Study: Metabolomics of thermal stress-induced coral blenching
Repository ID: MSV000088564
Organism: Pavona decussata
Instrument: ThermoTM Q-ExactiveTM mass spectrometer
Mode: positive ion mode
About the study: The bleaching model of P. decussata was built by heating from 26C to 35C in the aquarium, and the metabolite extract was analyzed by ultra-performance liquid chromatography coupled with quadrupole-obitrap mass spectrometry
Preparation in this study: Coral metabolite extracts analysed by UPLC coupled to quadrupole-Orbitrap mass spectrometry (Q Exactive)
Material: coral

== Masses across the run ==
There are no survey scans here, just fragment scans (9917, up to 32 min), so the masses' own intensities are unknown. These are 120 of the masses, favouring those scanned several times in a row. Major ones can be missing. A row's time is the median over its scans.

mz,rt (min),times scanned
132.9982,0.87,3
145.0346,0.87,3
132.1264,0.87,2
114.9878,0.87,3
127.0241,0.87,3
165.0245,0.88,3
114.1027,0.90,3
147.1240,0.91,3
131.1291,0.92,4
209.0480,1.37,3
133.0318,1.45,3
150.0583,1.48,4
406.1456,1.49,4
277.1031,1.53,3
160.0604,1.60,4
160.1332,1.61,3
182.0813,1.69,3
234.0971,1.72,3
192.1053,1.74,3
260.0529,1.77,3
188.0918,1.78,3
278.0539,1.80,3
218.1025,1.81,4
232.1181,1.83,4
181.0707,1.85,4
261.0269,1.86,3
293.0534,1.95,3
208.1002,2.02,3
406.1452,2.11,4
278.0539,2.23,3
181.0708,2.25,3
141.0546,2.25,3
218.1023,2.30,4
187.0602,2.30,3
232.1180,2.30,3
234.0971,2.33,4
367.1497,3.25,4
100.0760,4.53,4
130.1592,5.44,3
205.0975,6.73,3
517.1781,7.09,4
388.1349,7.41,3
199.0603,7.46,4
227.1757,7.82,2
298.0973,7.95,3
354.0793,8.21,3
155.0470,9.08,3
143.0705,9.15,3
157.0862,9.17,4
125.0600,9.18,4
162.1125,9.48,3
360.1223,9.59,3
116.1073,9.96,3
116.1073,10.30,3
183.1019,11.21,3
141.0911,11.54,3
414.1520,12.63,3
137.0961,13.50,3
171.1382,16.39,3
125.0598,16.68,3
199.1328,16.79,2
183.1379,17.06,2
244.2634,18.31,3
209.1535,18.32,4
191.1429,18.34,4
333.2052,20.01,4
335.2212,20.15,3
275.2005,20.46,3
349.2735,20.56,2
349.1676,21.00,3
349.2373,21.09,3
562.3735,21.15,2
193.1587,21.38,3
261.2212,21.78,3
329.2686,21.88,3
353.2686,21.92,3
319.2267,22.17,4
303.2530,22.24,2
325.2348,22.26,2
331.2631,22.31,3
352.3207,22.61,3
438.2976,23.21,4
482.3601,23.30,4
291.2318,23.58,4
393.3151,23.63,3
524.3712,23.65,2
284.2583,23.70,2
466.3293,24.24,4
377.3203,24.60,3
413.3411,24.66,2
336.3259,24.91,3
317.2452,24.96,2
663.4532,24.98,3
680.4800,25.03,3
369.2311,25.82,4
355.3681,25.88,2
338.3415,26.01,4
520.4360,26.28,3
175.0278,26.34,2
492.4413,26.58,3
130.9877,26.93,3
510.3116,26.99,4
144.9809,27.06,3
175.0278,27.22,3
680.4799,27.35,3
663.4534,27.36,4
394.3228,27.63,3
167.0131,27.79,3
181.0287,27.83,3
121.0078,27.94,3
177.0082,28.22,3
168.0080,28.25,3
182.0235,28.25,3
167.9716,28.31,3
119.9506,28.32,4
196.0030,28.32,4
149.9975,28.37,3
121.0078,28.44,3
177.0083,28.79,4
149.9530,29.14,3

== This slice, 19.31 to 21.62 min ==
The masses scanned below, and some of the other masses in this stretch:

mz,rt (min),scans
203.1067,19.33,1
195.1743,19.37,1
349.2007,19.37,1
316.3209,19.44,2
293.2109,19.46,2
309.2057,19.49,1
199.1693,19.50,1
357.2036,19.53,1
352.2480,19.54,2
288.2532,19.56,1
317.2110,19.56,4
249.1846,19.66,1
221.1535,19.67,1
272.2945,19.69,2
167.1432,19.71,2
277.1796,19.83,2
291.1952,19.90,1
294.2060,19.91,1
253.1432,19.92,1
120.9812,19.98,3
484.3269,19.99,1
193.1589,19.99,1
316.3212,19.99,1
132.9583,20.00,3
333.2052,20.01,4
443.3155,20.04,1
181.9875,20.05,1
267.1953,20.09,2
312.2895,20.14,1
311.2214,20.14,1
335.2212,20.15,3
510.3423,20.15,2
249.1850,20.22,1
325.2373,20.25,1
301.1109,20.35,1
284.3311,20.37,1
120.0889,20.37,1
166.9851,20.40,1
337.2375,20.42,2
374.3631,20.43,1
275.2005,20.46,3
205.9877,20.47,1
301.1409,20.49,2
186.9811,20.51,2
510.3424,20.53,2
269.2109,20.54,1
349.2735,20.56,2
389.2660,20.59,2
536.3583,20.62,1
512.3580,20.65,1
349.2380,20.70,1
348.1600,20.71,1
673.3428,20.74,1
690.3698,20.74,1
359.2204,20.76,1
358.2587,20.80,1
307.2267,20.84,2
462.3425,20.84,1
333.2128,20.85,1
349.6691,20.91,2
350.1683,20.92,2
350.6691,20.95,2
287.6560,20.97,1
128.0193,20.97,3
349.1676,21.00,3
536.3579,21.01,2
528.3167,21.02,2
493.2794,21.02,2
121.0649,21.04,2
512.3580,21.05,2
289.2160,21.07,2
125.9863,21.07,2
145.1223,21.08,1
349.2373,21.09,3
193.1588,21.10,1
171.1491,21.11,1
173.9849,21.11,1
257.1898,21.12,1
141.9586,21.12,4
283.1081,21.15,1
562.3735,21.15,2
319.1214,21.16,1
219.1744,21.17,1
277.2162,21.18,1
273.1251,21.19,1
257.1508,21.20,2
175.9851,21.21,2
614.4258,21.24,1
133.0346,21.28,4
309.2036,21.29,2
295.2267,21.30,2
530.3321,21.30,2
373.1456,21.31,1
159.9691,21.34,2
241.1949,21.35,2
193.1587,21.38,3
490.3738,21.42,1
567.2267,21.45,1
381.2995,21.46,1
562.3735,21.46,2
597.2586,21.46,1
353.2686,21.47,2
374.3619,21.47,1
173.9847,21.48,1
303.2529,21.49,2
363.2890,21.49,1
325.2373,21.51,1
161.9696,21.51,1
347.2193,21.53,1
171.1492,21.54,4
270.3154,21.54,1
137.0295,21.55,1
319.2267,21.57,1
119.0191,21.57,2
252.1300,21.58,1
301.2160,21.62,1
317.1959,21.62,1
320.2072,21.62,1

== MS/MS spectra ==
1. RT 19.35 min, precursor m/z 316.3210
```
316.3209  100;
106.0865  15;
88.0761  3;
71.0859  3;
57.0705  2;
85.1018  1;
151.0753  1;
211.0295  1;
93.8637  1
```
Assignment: Ion formula C19H42NO2+; adduct and structure open. Confidence 1.00.
Assigned peaks:
- m/z 57.0705 C4H9+
- m/z 71.0859 C5H11+
- m/z 85.1018 C6H13+
- m/z 316.3209 precursor

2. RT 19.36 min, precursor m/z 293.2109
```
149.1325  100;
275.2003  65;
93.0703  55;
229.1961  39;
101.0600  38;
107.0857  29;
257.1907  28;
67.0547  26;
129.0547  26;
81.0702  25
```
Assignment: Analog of FA 20:4;O; mass difference -28.0313, -C2H4. Ion C18H29O3+, neutral C18H28O3. Suggests C2H4 fewer (chain two carbons shorter). The link is tentative.
Assigned peaks:
- m/z 67.0547 C5H7+
- m/z 81.0702 C6H9+
- m/z 93.0703 C7H9+
- m/z 101.0600 C5H9O2+
- m/z 107.0857 C8H11+
- m/z 129.0547 C6H9O3+
- m/z 149.1325 C11H17+
- m/z 229.1961 C17H25+
- m/z 257.1907 C18H25O+
- m/z 275.2003 C18H27O2+

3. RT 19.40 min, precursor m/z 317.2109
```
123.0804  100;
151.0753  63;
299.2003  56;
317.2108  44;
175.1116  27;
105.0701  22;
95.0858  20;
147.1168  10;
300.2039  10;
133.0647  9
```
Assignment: Ion formula C20H29O3+; adduct and structure open. Confidence 0.99.
Assigned peaks:
- m/z 95.0858 C7H11+
- m/z 105.0701 C8H9+
- m/z 123.0804 C8H11O+
- m/z 133.0647 C9H9O+
- m/z 147.1168 C11H15+
- m/z 151.0753 C9H11O2+
- m/z 175.1116 C12H15O+
- m/z 299.2003 C20H27O2+
- m/z 317.2108 precursor

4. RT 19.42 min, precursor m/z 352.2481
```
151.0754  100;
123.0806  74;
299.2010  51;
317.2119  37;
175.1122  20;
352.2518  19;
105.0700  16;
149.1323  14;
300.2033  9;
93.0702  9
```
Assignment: Ion C20H34NO4+, likely [M+NH4]+ of C20H30O4; structure open. Confidence 0.91.
Assigned peaks:
- m/z 93.0702 C7H9+
- m/z 105.0700 C8H9+
- m/z 123.0806 C8H11O+
- m/z 149.1323 C11H17+
- m/z 151.0754 C9H11O2+
- m/z 175.1122 C12H15O+
- m/z 299.2010 C20H27O2+
- m/z 317.2119 C20H29O3+
- m/z 352.2518 precursor

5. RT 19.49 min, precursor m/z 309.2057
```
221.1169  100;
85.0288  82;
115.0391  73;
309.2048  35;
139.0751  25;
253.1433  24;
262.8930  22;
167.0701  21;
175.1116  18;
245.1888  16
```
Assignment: Ion formula C18H29O4+; adduct and structure open. Confidence 0.99.
Assigned peaks:
- m/z 85.0288 C4H5O2+
- m/z 115.0391 C5H7O3+
- m/z 139.0751 C8H11O2+
- m/z 167.0701 C9H11O3+
- m/z 175.1116 C12H15O+
- m/z 221.1169 C13H17O3+
- m/z 253.1433 C14H21O4+
- m/z 309.2048 precursor

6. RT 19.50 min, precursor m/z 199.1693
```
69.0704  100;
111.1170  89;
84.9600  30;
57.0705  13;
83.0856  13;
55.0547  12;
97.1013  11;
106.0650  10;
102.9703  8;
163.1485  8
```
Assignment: Ion formula C12H23O2+; adduct and structure open. Confidence 1.00.
Ranked candidates:
- 16% CC(C)C(=O)OCC(C)(C)C(O)C(C)C as [M+H-H2O]+
- 7% (1-hydroxy-2,2,4-trimethylpentan-3-yl) 2-methylpropanoate, CC(C)C(=O)OC(C(C)C)C(C)(C)CO as [M+H-H2O]+
- 4% [(Z)-oct-5-enyl] 2-methylpropanoate, CCC=CCCCCOC(=O)C(C)C as [M+H]+
- 73% not listed
Assigned peaks:
- m/z 55.0547 C4H7+
- m/z 57.0705 C4H9+
- m/z 69.0704 C5H9+
- m/z 83.0856 C6H11+
- m/z 97.1013 C7H13+
- m/z 111.1170 C8H15+
- m/z 163.1485 C12H19+

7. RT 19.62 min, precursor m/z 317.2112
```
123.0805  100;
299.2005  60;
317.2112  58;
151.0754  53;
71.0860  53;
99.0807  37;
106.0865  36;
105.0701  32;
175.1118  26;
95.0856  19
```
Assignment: Elutes with scan 4, and together they fit one molecule, C20H30O4, as [M+NH4]+ there and [M+H-H2O]+ here. That would make the ion C20H29O3+.
Assigned peaks:
- m/z 71.0860 C5H11+
- m/z 95.0856 C7H11+
- m/z 99.0807 C6H11O+
- m/z 105.0701 C8H9+
- m/z 123.0805 C8H11O+
- m/z 151.0754 C9H11O2+
- m/z 175.1118 C12H15O+
- m/z 299.2005 C20H27O2+
- m/z 317.2112 precursor

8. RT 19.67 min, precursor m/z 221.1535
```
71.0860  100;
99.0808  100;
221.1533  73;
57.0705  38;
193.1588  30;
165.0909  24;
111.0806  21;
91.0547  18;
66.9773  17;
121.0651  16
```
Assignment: Ion formula C14H21O2+; adduct and structure open. Confidence 0.98.
Assigned peaks:
- m/z 57.0705 C4H9+
- m/z 71.0860 C5H11+
- m/z 91.0547 C7H7+
- m/z 99.0808 C6H11O+
- m/z 111.0806 C7H11O+
- m/z 121.0651 C8H9O+
- m/z 165.0909 C10H13O2+
- m/z 193.1588 C13H21O+
- m/z 221.1533 precursor

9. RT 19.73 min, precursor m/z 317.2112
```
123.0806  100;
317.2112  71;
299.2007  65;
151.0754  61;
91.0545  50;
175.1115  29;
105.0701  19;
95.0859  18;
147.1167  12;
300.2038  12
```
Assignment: This mass peaks at the same time as that of scan 4, and together they fit one molecule, C20H30O4, as [M+NH4]+ there and [M+H-H2O]+ here. The ion is then C20H29O3+.
Assigned peaks:
- m/z 91.0545 C7H7+
- m/z 95.0859 C7H11+
- m/z 105.0701 C8H9+
- m/z 123.0806 C8H11O+
- m/z 147.1167 C11H15+
- m/z 151.0754 C9H11O2+
- m/z 175.1115 C12H15O+
- m/z 299.2007 C20H27O2+
- m/z 317.2112 precursor

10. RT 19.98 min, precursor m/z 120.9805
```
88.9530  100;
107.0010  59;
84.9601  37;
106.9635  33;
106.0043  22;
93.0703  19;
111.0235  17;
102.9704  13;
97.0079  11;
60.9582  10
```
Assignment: Mass differences fit H2O to 102.9704, 2 H2O to 84.9601.

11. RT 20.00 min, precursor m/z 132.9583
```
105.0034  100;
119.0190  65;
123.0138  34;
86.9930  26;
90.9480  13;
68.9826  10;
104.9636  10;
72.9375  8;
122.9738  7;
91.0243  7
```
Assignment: Mass differences fit CO to 104.9636, C2H2O to 90.9480.

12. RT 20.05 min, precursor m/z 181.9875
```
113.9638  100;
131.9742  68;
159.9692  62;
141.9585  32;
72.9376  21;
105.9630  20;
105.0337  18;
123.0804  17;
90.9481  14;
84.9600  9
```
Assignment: Likely inorganic or metal-containing ion. Confidence 0.80.

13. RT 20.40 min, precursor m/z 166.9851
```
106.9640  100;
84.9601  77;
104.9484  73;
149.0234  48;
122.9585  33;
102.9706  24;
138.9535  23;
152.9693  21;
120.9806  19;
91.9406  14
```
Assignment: Likely inorganic or metal-containing ion. Confidence 0.80.

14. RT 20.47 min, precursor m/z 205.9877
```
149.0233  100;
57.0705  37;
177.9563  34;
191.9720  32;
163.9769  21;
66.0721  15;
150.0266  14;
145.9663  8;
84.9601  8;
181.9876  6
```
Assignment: Mass differences fit C2H4 to 177.9563, C2H2O to 163.9769.

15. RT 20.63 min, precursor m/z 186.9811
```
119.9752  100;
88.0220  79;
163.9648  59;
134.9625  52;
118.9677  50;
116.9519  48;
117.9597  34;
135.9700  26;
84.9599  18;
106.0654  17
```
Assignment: Likely inorganic or metal-containing ion. Confidence 0.80.

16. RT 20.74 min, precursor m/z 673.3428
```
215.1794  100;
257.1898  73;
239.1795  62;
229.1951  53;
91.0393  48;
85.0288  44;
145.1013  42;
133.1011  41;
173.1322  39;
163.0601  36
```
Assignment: Best ion formula, uncertain: C33H53O14+.
Assigned peaks:
- m/z 85.0288 C4H5O2+
- m/z 91.0393 C3H7O3+
- m/z 133.1011 C10H13+
- m/z 145.1013 C11H13+
- m/z 163.0601 C6H11O5+
- m/z 173.1322 C13H17+
- m/z 215.1794 C16H23+
- m/z 229.1951 C17H25+
- m/z 239.1795 C18H23+
- m/z 257.1898 C18H25O+

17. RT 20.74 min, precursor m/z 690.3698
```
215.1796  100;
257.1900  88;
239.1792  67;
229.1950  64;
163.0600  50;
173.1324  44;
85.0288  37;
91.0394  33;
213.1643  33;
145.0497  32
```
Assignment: Best ion formula, uncertain: C33H56NO14+.
Assigned peaks:
- m/z 85.0288 C4H5O2+
- m/z 91.0394 C3H7O3+
- m/z 145.0497 C6H9O4+
- m/z 163.0600 C6H11O5+
- m/z 173.1324 C13H17+
- m/z 213.1643 C16H21+
- m/z 215.1796 C16H23+
- m/z 229.1950 C17H25+
- m/z 239.1792 C18H23+
- m/z 257.1900 C18H25O+

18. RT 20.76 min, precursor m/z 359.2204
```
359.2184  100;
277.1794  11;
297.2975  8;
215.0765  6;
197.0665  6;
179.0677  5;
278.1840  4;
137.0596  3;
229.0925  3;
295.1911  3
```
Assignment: No annotation.

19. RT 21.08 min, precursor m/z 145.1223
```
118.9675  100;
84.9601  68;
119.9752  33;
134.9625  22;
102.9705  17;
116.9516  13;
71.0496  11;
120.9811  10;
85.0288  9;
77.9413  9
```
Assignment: Ion C8H17O2+, likely [M+H]+ of C8H16O2; structure open. Some main peaks are unassigned, so the spectrum may be mixed.

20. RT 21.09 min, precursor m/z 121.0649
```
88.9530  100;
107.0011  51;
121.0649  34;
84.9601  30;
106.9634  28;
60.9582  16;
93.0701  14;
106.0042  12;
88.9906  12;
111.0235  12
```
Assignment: Best ion formula, uncertain: C8H9O+. The call may need more than this one scan. Some main peaks are unassigned, so the spectrum may be mixed.

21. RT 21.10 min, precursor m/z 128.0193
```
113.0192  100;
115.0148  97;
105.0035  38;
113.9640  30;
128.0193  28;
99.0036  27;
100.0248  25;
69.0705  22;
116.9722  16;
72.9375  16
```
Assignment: Mass differences fit CO to 100.0248.

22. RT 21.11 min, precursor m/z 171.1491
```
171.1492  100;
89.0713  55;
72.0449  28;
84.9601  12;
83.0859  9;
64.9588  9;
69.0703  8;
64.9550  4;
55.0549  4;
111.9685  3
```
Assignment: [M+H]+ of C9H18N2O; best candidate, uncertain: 3-Cyclohexyl-1,1-dimethylurea, CN(C)C(=O)NC1CCCCC1. Confidence 0.62.
Ranked candidates for C9H18N2O [M+H]+:
- 62% 3-Cyclohexyl-1,1-dimethylurea, CN(C)C(=O)NC1CCCCC1
- 38% not listed
Assigned peaks:
- m/z 55.0549 C4H7+
- m/z 69.0703 C5H9+
- m/z 72.0449 C3H6NO+
- m/z 83.0859 C6H11+
- m/z 89.0713 C3H9N2O+
- m/z 171.1492 precursor

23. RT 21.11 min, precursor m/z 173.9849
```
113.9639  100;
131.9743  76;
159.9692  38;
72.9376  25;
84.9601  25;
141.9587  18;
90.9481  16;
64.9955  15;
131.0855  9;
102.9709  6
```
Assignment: Likely inorganic or metal-containing ion. Confidence 0.80.

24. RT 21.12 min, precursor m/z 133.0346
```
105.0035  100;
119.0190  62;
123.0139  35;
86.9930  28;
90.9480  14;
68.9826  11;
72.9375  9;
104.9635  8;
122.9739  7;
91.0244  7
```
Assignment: Likely magnesium adduct ion: MgC3H9O4+. Confidence 0.97.

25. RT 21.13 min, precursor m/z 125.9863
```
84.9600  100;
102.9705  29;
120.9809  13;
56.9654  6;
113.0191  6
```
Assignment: Likely calcium adduct ion: CaC3H4NO2+. Confidence 0.65.

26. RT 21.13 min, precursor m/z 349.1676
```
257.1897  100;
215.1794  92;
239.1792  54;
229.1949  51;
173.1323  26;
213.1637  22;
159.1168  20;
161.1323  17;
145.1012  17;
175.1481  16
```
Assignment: Candidate ion formulas, none certain: C19H26ClN2O2+, score 0.49; C18H26N2O3P+, score 0.33. Low-mass fragments fit 173.1323 C13H17+, 161.1323 C12H17+, 159.1168 C12H15+, 145.1012 C11H13+.

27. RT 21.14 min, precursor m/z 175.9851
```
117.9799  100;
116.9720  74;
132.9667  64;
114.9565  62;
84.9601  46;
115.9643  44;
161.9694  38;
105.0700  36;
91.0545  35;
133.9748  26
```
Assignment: Likely inorganic or metal-containing ion. Confidence 0.80.

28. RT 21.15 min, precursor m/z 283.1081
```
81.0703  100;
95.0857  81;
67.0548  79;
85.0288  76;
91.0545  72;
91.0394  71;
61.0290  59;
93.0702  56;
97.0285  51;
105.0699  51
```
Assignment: Low-mass fragments fit 105.0699 C8H9+, 97.0285 C5H5O2+, 95.0857 C7H11+, 93.0702 C7H9+, 91.0545 C7H7+, 91.0394 C3H7O3+, 85.0288 C4H5O2+, 81.0703 C6H9+, 67.0548 C5H7+, 61.0290 C2H5O2+. Possible markers: 91.0545 (benzyl or tropylium).

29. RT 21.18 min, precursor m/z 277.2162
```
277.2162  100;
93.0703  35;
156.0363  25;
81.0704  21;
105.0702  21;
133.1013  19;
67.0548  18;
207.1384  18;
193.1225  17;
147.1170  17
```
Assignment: Ion formula C18H29O2+; adduct and structure open. This scan alone may not settle the call. Confidence 0.97.
Assigned peaks:
- m/z 67.0548 C5H7+
- m/z 81.0704 C6H9+
- m/z 93.0703 C7H9+
- m/z 105.0702 C8H9+
- m/z 133.1013 C10H13+
- m/z 147.1170 C11H15+
- m/z 193.1225 C12H17O2+
- m/z 207.1384 C13H19O2+
- m/z 277.2162 precursor

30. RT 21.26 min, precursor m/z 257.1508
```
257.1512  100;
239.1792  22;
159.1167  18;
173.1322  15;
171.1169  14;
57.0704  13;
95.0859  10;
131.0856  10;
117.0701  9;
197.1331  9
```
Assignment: Best ion formula, uncertain: C15H22NaO2+. This ion alone may not settle the call. Confidence 0.64.
Assigned peaks:
- m/z 57.0704 C4H9+
- m/z 95.0859 C7H11+
- m/z 117.0701 C9H9+
- m/z 131.0856 C10H11+
- m/z 159.1167 C12H15+
- m/z 171.1169 C13H15+
- m/z 173.1322 C13H17+
- m/z 197.1331 C15H17+
- m/z 257.1512 precursor

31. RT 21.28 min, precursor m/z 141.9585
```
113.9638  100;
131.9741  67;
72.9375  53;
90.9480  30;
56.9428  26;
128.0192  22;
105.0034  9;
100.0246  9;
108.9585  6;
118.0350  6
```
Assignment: Likely iron adduct ion: FeC3H4NO2+. Confidence 0.93.

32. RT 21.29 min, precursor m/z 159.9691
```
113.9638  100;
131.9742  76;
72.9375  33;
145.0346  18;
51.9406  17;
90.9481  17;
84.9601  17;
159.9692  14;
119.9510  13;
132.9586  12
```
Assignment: Likely inorganic or metal-containing ion. Confidence 0.80.

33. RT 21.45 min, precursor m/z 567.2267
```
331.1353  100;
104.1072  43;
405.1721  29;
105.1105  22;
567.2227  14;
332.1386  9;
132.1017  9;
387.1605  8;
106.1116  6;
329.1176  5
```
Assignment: Low-mass fragments fit 132.1017 C6H14NO2+, 104.1072 C5H14NO+. Possible markers: 104.1072 (choline).

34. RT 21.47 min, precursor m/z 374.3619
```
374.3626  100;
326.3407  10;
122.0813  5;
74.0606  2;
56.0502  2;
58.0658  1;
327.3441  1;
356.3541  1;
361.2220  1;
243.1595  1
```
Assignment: Best ion formula, uncertain: C22H48NO3+. This scan alone may not settle the call.

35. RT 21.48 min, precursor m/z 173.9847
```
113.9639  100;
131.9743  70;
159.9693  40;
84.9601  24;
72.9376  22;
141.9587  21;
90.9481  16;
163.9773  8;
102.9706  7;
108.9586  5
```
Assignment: Likely inorganic or metal-containing ion. Confidence 0.80.

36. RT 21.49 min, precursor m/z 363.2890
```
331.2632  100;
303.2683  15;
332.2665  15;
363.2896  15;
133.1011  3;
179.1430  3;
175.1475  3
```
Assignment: Ion C23H39O3+, likely [M+H]+ of C23H38O3; structure open. Confidence 0.86.
Assigned peaks:
- m/z 303.2683 C21H35O+
- m/z 331.2632 C22H35O2+
- m/z 363.2896 precursor

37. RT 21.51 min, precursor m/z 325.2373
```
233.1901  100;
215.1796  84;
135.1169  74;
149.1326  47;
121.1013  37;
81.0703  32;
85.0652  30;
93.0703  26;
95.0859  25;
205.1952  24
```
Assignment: Likely the lipid MG 16:3 (C19H32O4, [M+H]+). Confidence 0.86.
Assigned peaks:
- m/z 81.0703 C6H9+
- m/z 85.0652 C5H9O+
- m/z 93.0703 C7H9+
- m/z 95.0859 C7H11+
- m/z 121.1013 C9H13+
- m/z 135.1169 C10H15+
- m/z 149.1326 C11H17+
- m/z 205.1952 C15H25+
- m/z 215.1796 C16H23+
- m/z 233.1901 C16H25O+

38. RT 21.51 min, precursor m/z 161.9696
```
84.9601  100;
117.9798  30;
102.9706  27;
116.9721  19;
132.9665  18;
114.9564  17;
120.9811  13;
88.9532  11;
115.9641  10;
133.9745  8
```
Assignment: Likely inorganic or metal-containing ion. Confidence 0.80.

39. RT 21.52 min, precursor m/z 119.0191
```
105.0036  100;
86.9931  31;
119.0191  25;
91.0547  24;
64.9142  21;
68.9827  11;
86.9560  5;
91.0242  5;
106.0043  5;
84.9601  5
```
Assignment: Likely magnesium adduct ion: MgC2H7O4+. Confidence 0.97.

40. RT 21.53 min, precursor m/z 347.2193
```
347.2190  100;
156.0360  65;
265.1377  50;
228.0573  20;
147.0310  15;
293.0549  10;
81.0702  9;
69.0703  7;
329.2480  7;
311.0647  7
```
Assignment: Elutes with scan 37, and together they fit one molecule, C19H32O4, as [M+H]+ there and [M+Na]+ here. The ion is then C19H32NaO4+.

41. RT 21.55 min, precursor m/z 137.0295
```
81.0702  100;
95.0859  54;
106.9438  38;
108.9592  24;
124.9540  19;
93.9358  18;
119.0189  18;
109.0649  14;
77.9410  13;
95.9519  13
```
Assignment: Mass differences fit H2O to 119.0189.

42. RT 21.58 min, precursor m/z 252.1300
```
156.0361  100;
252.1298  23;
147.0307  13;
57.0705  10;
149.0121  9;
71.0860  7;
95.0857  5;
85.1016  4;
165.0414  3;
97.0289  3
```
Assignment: Unassigned.

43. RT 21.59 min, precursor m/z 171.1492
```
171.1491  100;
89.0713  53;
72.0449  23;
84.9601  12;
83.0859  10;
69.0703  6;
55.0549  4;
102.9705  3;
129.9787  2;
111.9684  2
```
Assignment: [M+H]+ of C9H18N2O; best candidate, uncertain: 3-Cyclohexyl-1,1-dimethylurea, CN(C)C(=O)NC1CCCCC1. Confidence 0.62.
Ranked candidates for C9H18N2O [M+H]+:
- 62% 3-Cyclohexyl-1,1-dimethylurea, CN(C)C(=O)NC1CCCCC1
- 38% not listed
Assigned peaks:
- m/z 55.0549 C4H7+
- m/z 69.0703 C5H9+
- m/z 72.0449 C3H6NO+
- m/z 83.0859 C6H11+
- m/z 89.0713 C3H9N2O+
- m/z 171.1491 precursor

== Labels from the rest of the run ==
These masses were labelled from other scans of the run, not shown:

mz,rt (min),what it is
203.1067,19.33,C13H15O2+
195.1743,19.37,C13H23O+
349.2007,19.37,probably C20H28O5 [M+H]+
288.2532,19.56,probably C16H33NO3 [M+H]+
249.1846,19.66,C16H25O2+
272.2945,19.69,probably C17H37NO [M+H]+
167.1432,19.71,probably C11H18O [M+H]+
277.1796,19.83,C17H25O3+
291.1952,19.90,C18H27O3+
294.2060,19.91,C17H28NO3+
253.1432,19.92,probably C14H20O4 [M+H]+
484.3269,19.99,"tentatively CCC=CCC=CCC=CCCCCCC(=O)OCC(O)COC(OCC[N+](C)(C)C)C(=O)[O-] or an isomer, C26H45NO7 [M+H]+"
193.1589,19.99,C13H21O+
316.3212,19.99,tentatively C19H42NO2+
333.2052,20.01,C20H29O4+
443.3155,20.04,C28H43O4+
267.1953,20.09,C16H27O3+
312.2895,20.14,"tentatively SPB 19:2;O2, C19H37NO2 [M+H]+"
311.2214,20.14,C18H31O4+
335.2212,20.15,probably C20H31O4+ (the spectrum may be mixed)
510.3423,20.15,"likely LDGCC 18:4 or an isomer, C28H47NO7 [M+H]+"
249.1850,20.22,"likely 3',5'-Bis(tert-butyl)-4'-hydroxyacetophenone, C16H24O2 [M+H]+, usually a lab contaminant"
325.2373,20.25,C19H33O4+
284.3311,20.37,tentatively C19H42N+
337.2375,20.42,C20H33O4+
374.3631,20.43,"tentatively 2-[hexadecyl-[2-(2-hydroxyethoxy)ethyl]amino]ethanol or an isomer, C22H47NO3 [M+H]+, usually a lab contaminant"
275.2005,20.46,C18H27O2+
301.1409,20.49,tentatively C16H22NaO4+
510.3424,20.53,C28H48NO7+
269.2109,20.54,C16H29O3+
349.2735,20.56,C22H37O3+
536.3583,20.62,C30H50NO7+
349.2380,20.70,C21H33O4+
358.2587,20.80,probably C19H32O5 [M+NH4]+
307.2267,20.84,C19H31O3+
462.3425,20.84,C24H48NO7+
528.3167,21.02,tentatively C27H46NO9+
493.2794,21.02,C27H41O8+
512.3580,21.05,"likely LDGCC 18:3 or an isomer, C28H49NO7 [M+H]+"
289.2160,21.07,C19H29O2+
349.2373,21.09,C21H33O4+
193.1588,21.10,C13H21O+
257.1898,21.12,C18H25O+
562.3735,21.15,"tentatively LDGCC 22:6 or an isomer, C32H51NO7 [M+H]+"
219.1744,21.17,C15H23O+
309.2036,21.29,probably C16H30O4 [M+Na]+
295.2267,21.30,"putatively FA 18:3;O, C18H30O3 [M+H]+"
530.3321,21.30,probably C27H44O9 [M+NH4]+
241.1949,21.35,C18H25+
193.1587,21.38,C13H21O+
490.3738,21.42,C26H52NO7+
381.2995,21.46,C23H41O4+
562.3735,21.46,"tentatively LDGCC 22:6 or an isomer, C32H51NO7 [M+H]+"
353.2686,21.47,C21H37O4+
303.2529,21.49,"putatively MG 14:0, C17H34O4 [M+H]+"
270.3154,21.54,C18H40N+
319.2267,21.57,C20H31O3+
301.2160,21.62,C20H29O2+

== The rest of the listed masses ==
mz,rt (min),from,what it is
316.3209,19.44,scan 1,C19H42NO2+
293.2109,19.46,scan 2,C18H29O3+
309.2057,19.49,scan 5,C18H29O4+
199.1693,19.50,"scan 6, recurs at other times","C12H23O2+ (perhaps background, or a peak's tail)"
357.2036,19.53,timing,probably [M+Na]+ of the molecule that gives 352.2480 (C20H30O4)
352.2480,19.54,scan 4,probably C20H30O4 [M+NH4]+
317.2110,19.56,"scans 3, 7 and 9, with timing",probably [M+H-H2O]+ of the molecule that gives 352.2480 (C20H30O4)
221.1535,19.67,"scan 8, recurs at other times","C14H21O2+ (perhaps background, or a peak's tail)"
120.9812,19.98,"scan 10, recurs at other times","not assigned (perhaps background, or a peak's tail)"
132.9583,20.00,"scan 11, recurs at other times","not assigned (perhaps background, or a peak's tail)"
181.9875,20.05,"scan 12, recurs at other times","probably an inorganic or metal-containing ion (perhaps background, or a peak's tail)"
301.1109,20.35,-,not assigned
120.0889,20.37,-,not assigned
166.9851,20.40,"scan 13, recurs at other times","probably an inorganic or metal-containing ion (perhaps background, or a peak's tail)"
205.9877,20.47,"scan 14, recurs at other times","not assigned (perhaps background, or a peak's tail)"
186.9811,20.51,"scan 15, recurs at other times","probably an inorganic or metal-containing ion (perhaps background, or a peak's tail)"
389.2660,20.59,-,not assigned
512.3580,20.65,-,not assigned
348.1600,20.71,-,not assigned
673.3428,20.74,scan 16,tentatively C33H53O14+
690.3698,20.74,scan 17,tentatively C33H56NO14+
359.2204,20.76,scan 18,not assigned
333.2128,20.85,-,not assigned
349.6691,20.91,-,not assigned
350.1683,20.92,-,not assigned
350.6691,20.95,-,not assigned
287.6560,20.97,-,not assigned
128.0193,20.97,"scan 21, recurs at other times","not assigned (perhaps background, or a peak's tail)"
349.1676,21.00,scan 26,not assigned
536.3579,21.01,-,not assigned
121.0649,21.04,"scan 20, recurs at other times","tentatively C8H9O+ (the spectrum may be mixed) (perhaps background, or a peak's tail)"
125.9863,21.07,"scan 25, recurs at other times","probably a calcium adduct ion (perhaps background, or a peak's tail)"
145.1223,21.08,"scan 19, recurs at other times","probably C8H16O2 [M+H]+ (the spectrum may be mixed) (perhaps background, or a peak's tail)"
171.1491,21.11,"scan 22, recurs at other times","tentatively 3-Cyclohexyl-1,1-dimethylurea, C9H18N2O [M+H]+ (perhaps background, or a peak's tail)"
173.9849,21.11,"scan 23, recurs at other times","probably an inorganic or metal-containing ion (perhaps background, or a peak's tail)"
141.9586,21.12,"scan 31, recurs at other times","probably an iron adduct ion (perhaps background, or a peak's tail)"
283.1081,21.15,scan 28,not assigned
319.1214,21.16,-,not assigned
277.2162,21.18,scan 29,probably C18H29O2+
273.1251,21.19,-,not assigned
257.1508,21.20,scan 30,tentatively C15H22NaO2+
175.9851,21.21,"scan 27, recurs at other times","probably an inorganic or metal-containing ion (perhaps background, or a peak's tail)"
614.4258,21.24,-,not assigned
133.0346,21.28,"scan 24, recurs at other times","probably a magnesium adduct ion (perhaps background, or a peak's tail)"
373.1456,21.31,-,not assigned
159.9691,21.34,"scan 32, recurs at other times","probably an inorganic or metal-containing ion (perhaps background, or a peak's tail)"
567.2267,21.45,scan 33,not assigned
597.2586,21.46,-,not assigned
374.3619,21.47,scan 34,tentatively C22H48NO3+
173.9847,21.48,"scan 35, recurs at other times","probably an inorganic or metal-containing ion (perhaps background, or a peak's tail)"
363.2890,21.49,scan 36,probably C23H38O3 [M+H]+
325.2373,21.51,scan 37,"likely MG 16:3, C19H32O4 [M+H]+"
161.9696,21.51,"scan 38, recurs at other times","probably an inorganic or metal-containing ion (perhaps background, or a peak's tail)"
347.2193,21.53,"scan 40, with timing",probably [M+Na]+ of the molecule that gives 325.2373 (likely MG 16:3)
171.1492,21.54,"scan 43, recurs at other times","tentatively 3-Cyclohexyl-1,1-dimethylurea, C9H18N2O [M+H]+ (perhaps background, or a peak's tail)"
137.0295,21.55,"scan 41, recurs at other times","not assigned (perhaps background, or a peak's tail)"
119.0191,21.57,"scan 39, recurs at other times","probably a magnesium adduct ion (perhaps background, or a peak's tail)"
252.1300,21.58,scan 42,not assigned
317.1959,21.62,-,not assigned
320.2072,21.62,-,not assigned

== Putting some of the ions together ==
- At 19.54 min, 3 masses probably come from one molecule, C20H30O4: 352.2480 [M+NH4]+, 357.2036 [M+Na]+ and 317.2110 [M+H-H2O]+.
- At 21.51 min, 2 masses probably come from one molecule, likely MG 16:3 (C19H32O4): 325.2373 [M+H]+ and 347.2193 [M+Na]+.